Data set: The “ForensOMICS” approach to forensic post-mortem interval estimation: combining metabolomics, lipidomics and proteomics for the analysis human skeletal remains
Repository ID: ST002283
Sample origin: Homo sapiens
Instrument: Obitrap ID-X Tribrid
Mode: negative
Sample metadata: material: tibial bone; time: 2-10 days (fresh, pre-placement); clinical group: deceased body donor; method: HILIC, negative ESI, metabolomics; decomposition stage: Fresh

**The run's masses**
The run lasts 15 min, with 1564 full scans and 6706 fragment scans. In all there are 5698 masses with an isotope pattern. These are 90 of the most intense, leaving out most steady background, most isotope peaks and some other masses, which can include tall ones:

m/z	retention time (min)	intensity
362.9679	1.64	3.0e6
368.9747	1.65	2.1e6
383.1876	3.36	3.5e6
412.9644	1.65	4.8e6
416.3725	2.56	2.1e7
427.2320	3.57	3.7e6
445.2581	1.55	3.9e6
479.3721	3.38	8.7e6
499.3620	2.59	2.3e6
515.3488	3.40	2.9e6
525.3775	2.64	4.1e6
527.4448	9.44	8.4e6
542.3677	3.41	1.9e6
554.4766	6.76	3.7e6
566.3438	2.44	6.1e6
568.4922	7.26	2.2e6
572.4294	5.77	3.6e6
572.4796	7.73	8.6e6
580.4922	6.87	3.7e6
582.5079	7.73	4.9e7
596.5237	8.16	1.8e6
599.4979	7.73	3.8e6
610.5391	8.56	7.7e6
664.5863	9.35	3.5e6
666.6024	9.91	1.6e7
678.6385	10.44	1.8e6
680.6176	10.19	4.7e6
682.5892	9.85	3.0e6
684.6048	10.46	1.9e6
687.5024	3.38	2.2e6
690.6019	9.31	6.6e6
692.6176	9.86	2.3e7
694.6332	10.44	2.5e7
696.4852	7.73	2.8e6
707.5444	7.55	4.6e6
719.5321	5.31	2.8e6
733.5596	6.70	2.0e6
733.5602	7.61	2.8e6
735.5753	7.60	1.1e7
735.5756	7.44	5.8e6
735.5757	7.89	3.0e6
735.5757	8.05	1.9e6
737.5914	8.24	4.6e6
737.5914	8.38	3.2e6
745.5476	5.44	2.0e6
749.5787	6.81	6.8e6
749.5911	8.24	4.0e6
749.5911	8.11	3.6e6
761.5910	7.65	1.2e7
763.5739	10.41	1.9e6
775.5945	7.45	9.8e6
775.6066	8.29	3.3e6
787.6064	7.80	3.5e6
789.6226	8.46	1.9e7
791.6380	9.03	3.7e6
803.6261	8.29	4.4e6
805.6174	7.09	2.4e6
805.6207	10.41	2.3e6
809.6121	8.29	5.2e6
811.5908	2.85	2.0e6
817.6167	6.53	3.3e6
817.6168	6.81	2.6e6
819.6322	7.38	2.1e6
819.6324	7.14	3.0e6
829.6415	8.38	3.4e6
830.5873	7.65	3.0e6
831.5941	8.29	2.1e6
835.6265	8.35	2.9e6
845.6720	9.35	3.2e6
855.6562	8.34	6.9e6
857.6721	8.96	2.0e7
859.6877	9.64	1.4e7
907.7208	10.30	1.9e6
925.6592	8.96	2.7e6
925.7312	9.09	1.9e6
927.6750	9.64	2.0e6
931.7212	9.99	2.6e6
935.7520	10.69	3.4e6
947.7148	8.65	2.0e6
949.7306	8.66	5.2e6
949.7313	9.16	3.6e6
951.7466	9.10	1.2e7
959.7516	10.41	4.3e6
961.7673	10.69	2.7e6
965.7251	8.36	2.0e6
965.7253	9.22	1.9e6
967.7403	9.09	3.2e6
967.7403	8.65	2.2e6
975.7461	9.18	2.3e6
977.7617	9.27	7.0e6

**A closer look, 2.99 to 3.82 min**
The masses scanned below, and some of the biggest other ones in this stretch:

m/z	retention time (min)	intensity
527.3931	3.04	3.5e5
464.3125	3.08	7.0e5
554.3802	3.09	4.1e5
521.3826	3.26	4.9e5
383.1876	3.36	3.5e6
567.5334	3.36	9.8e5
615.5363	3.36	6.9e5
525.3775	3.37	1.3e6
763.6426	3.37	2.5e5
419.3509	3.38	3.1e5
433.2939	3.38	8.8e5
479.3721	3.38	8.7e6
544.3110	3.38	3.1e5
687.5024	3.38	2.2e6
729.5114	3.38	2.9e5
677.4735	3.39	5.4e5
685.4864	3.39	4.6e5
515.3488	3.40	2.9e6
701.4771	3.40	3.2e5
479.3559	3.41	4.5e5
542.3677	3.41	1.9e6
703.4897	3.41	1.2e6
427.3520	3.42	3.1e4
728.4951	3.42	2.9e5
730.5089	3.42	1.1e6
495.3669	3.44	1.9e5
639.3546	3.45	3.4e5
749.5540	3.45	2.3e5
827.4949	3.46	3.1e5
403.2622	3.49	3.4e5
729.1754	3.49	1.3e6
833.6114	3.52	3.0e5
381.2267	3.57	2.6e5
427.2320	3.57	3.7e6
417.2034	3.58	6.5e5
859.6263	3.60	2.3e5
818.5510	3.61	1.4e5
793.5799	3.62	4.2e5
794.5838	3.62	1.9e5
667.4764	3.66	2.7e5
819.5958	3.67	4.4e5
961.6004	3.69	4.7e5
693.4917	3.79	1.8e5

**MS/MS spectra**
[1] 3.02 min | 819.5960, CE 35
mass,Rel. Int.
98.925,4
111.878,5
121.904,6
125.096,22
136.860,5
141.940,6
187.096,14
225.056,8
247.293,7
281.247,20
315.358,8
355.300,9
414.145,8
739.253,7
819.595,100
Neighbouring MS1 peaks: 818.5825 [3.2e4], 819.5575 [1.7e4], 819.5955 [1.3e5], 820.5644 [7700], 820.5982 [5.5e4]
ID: Best ion formula, uncertain: C48H83O10-.
Fragment ions:
m/z 125.096 C8H13O-
m/z 187.096 C9H15O4-
m/z 225.056 C14H9O3-
m/z 281.247 C18H33O2-
m/z 355.300 C25H39O-
m/z 819.595 precursor

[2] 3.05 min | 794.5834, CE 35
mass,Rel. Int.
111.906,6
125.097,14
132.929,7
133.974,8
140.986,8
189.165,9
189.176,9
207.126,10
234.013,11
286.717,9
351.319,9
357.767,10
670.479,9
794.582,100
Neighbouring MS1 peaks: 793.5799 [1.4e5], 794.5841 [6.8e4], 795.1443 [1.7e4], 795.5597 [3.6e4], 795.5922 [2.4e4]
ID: Best ion formula, uncertain: C46H81O10-. What was isolated is the M+1 isotope of that ion.

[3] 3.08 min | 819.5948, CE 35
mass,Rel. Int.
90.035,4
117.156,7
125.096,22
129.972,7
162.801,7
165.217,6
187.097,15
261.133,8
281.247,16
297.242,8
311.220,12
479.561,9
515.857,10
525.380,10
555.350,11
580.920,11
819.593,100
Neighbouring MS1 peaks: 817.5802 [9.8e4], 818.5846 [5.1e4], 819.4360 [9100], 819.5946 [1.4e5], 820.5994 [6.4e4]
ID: Best ion formula, uncertain: C48H83O10-.
Fragment ions:
m/z 125.096 C8H13O-
m/z 187.097 C9H15O4-
m/z 261.133 C12H21O6-
m/z 281.247 C18H33O2-
m/z 297.242 C18H33O3-
m/z 311.220 C18H31O4-
m/z 525.380 C30H53O7-
m/z 555.350 C30H51O9-
m/z 819.593 precursor

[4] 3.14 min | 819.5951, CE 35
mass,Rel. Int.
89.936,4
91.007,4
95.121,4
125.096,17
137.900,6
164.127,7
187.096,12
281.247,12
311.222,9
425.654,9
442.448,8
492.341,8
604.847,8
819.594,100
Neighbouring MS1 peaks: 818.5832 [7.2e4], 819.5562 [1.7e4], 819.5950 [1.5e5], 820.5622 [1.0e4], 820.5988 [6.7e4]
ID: Best ion formula, uncertain: C48H83O10-.
Fragment ions:
m/z 125.096 C8H13O-
m/z 187.096 C9H15O4-
m/z 281.247 C18H33O2-
m/z 311.222 C18H31O4-
m/z 819.594 precursor

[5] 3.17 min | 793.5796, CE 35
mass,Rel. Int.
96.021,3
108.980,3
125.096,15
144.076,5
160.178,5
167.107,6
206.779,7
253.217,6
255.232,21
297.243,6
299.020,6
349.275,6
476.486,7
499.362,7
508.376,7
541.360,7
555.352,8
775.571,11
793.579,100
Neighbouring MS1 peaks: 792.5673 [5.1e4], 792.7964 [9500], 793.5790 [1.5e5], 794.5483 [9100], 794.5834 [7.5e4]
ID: Likely formula C46H82O10 ([M-H]-, ion C46H81O10-). Likely class: Glycerolipids. This scan alone may not settle the call.
Fragment ions:
m/z 125.096 C8H13O-
m/z 167.107 C10H15O2-
m/z 253.217 C16H29O2-
m/z 255.232 C16H31O2-
m/z 297.243 C18H33O3-
m/z 349.275 C22H37O3-
m/z 499.362 C28H51O7-
m/z 555.352 C30H51O9-
m/z 775.571 C46H79O9- (loss of H2O)
m/z 793.579 precursor

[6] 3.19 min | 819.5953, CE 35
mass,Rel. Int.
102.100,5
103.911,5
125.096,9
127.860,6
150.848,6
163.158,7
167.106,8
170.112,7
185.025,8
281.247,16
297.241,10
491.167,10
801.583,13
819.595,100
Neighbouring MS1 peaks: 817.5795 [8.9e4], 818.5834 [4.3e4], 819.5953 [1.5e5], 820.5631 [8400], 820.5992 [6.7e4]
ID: Best ion formula, uncertain: C48H83O10-.
Fragment ions:
m/z 125.096 C8H13O-
m/z 167.106 C10H15O2-
m/z 281.247 C18H33O2-
m/z 297.241 C18H33O3-
m/z 801.583 C48H81O9- (loss of H2O)
m/z 819.595 precursor

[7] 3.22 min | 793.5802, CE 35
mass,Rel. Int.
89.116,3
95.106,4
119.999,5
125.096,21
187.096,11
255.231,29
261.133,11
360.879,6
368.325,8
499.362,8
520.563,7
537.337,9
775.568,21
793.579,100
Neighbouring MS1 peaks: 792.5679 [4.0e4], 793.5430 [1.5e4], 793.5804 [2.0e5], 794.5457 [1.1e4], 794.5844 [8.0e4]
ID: Best ion formula, uncertain: C46H81O10-.
Fragment ions:
m/z 125.096 C8H13O-
m/z 187.096 C9H15O4-
m/z 255.231 C16H31O2-
m/z 261.133 C12H21O6-
m/z 499.362 C28H51O7-
m/z 537.337 C30H49O8-
m/z 775.568 C46H79O9- (loss of H2O)
m/z 793.579 precursor

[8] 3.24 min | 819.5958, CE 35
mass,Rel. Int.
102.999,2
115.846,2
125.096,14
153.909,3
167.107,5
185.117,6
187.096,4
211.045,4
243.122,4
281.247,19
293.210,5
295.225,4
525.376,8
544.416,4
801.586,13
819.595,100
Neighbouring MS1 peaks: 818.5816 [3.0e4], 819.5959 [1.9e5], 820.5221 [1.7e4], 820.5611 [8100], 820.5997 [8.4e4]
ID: Best ion formula, uncertain: C48H83O10-.
Fragment ions:
m/z 125.096 C8H13O-
m/z 167.107 C10H15O2-
m/z 185.117 C10H17O3-
m/z 187.096 C9H15O4-
m/z 211.045 C6H11O8-
m/z 243.122 C12H19O5-
m/z 281.247 C18H33O2-
m/z 293.210 C18H29O3-
m/z 295.225 C18H31O3-
m/z 525.376 C30H53O7-
m/z 801.586 C48H81O9- (loss of H2O)
m/z 819.595 precursor

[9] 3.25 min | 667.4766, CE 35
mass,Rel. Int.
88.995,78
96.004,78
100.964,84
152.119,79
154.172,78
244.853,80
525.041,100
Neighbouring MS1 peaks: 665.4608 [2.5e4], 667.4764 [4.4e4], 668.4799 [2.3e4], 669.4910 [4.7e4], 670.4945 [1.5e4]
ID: Best ion formula, uncertain: C38H67O9-. This scan alone may not settle the call. Much of the strong signal is not assigned to this ion.

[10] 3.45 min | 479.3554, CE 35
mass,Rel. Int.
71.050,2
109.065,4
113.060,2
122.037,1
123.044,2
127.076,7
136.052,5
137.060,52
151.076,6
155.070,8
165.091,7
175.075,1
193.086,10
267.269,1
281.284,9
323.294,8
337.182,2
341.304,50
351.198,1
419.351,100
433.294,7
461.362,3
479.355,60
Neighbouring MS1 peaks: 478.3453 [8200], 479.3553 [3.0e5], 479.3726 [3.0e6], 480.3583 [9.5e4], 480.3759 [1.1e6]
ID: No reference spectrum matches. Ranked ion formulas (unconfirmed): C29H51O3S- 0.31; C32H47O3- 0.13. The spectrum may be mixed.

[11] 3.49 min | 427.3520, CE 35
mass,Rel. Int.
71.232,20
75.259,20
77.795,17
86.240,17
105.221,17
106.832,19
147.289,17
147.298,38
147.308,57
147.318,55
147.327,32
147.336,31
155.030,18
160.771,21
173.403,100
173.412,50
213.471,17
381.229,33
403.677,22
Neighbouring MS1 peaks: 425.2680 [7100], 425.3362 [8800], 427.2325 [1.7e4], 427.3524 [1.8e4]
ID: Best ion formula, uncertain: C24H47N2O4-. This scan alone may not settle the call. Much of the strong signal is not assigned to this ion.

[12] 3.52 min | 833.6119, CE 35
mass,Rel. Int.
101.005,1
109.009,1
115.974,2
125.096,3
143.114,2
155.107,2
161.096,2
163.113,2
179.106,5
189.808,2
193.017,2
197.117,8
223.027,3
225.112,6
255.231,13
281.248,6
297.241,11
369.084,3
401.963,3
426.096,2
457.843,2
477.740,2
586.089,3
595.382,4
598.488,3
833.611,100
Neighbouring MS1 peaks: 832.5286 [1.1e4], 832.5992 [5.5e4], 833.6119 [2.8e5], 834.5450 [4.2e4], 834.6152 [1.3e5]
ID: Best ion formula, uncertain: C49H85O10-.
Fragment ions:
m/z 125.096 C8H13O-
m/z 155.107 C9H15O2-
m/z 161.096 C11H13O-
m/z 163.113 C11H15O-
m/z 179.106 C11H15O2-
m/z 197.117 C11H17O3-
m/z 225.112 C12H17O4-
m/z 255.231 C16H31O2-
m/z 281.248 C18H33O2-
m/z 297.241 C18H33O3-
m/z 369.084 C16H17O10-
m/z 595.382 C33H55O9-
m/z 833.611 precursor

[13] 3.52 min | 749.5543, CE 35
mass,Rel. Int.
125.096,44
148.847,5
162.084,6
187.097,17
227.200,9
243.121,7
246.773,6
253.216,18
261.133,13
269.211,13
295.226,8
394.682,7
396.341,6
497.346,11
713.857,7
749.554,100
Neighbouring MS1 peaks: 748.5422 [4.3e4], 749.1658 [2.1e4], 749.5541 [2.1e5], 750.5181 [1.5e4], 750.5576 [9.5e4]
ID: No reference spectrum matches. Ranked ion formulas (unconfirmed): C44H77O9- 0.46.

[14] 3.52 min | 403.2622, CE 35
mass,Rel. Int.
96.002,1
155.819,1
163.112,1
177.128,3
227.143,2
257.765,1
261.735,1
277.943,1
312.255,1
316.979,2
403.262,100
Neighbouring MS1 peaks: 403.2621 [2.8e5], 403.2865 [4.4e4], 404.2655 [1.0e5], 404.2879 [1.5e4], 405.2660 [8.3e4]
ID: Composition C28H35O2-; not identified further. This scan alone may not settle the call.

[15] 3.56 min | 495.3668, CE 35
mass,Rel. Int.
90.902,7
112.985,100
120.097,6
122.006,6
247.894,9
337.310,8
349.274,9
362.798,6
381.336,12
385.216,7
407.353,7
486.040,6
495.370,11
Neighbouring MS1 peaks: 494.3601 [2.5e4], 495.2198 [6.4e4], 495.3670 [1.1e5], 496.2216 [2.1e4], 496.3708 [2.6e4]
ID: Best ion formula, uncertain: C29H51O6-. This ion alone may not settle the call. Much of the strong signal is not assigned to this ion.

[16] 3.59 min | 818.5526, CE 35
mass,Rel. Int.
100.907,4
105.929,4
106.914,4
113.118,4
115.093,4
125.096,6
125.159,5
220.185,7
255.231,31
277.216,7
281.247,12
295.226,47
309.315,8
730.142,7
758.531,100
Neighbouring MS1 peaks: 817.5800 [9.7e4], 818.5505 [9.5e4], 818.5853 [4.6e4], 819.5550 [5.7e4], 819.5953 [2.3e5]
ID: A weak lead: PC 34:2;O, C42H80NO9P, [M+HCOO]-.
Fragment ions:
m/z 125.096 C8H13O-
m/z 255.231 C16H31O2-
m/z 277.216 C18H29O2-
m/z 281.247 C18H33O2-
m/z 295.226 C18H31O3-
m/z 309.315 C21H41O-
m/z 758.531 C41H77NO9P- (loss of C2H4O2)

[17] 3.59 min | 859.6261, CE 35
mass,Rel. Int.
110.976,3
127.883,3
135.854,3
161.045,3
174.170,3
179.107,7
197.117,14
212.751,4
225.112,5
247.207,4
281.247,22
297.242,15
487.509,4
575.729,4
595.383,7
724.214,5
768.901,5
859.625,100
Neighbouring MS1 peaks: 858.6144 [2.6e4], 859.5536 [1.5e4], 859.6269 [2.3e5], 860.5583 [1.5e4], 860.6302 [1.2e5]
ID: Best ion formula, uncertain: C51H87O10-.
Fragment ions:
m/z 161.045 C6H9O5-
m/z 179.107 C11H15O2-
m/z 197.117 C11H17O3-
m/z 225.112 C12H17O4-
m/z 247.207 C17H27O-
m/z 281.247 C18H33O2-
m/z 297.242 C18H33O3-
m/z 595.383 C33H55O9-
m/z 859.625 precursor

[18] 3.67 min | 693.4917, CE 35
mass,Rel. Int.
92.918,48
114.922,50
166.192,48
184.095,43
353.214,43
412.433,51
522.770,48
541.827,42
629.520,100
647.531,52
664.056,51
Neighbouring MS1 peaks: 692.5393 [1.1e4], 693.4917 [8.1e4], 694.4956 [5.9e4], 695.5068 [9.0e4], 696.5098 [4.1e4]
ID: Best ion formula, uncertain: C38H68F3O7-. This ion alone may not settle the call. Much of the strong signal is not assigned to this ion.

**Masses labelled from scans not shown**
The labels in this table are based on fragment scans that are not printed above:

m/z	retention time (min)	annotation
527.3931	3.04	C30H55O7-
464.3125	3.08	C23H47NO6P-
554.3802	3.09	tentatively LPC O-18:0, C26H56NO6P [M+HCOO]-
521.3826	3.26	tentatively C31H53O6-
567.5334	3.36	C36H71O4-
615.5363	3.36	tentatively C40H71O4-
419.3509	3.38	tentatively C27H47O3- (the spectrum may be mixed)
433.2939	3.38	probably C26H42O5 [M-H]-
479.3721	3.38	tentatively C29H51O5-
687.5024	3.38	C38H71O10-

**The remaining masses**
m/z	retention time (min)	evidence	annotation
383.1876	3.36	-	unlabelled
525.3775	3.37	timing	probably [M+HCOO]- of the molecule that gives 479.3721 (tentatively C29H52O5)
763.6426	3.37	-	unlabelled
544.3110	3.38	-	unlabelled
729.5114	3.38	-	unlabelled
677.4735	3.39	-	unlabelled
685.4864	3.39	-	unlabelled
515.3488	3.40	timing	probably [M+Cl]- of the molecule that gives 479.3721 (tentatively C29H52O5)
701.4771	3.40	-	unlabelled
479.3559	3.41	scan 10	unlabelled
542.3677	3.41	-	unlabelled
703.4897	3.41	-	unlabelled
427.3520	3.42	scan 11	tentatively C24H47N2O4- (the spectrum may be mixed)
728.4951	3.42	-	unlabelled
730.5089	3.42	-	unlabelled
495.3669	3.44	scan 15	tentatively C29H51O6- (the spectrum may be mixed)
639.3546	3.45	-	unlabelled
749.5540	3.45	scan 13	unlabelled
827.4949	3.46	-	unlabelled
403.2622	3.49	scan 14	probably C28H35O2-
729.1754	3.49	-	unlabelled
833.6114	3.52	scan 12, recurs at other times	tentatively C49H85O10- (perhaps background, or a peak's tail)
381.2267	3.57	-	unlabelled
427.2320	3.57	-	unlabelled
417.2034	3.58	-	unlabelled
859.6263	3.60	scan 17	tentatively C51H87O10-
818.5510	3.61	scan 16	tentatively PC 34:2;O, C42H80NO9P [M+HCOO]-
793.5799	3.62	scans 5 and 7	probably C46H82O10 [M-H]-
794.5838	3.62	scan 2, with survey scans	probably an isotope peak of 793.5799
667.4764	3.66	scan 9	tentatively C38H67O9- (the spectrum may be mixed)
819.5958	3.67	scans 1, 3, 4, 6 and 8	tentatively C48H83O10-
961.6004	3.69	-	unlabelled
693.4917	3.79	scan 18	tentatively C38H68F3O7- (the spectrum may be mixed)

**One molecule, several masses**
- At 3.38 min, 3 masses probably come from one molecule, C29H52O5: 479.3721 [M-H]-, 525.3775 [M+HCOO]- and 515.3488 [M+Cl]-.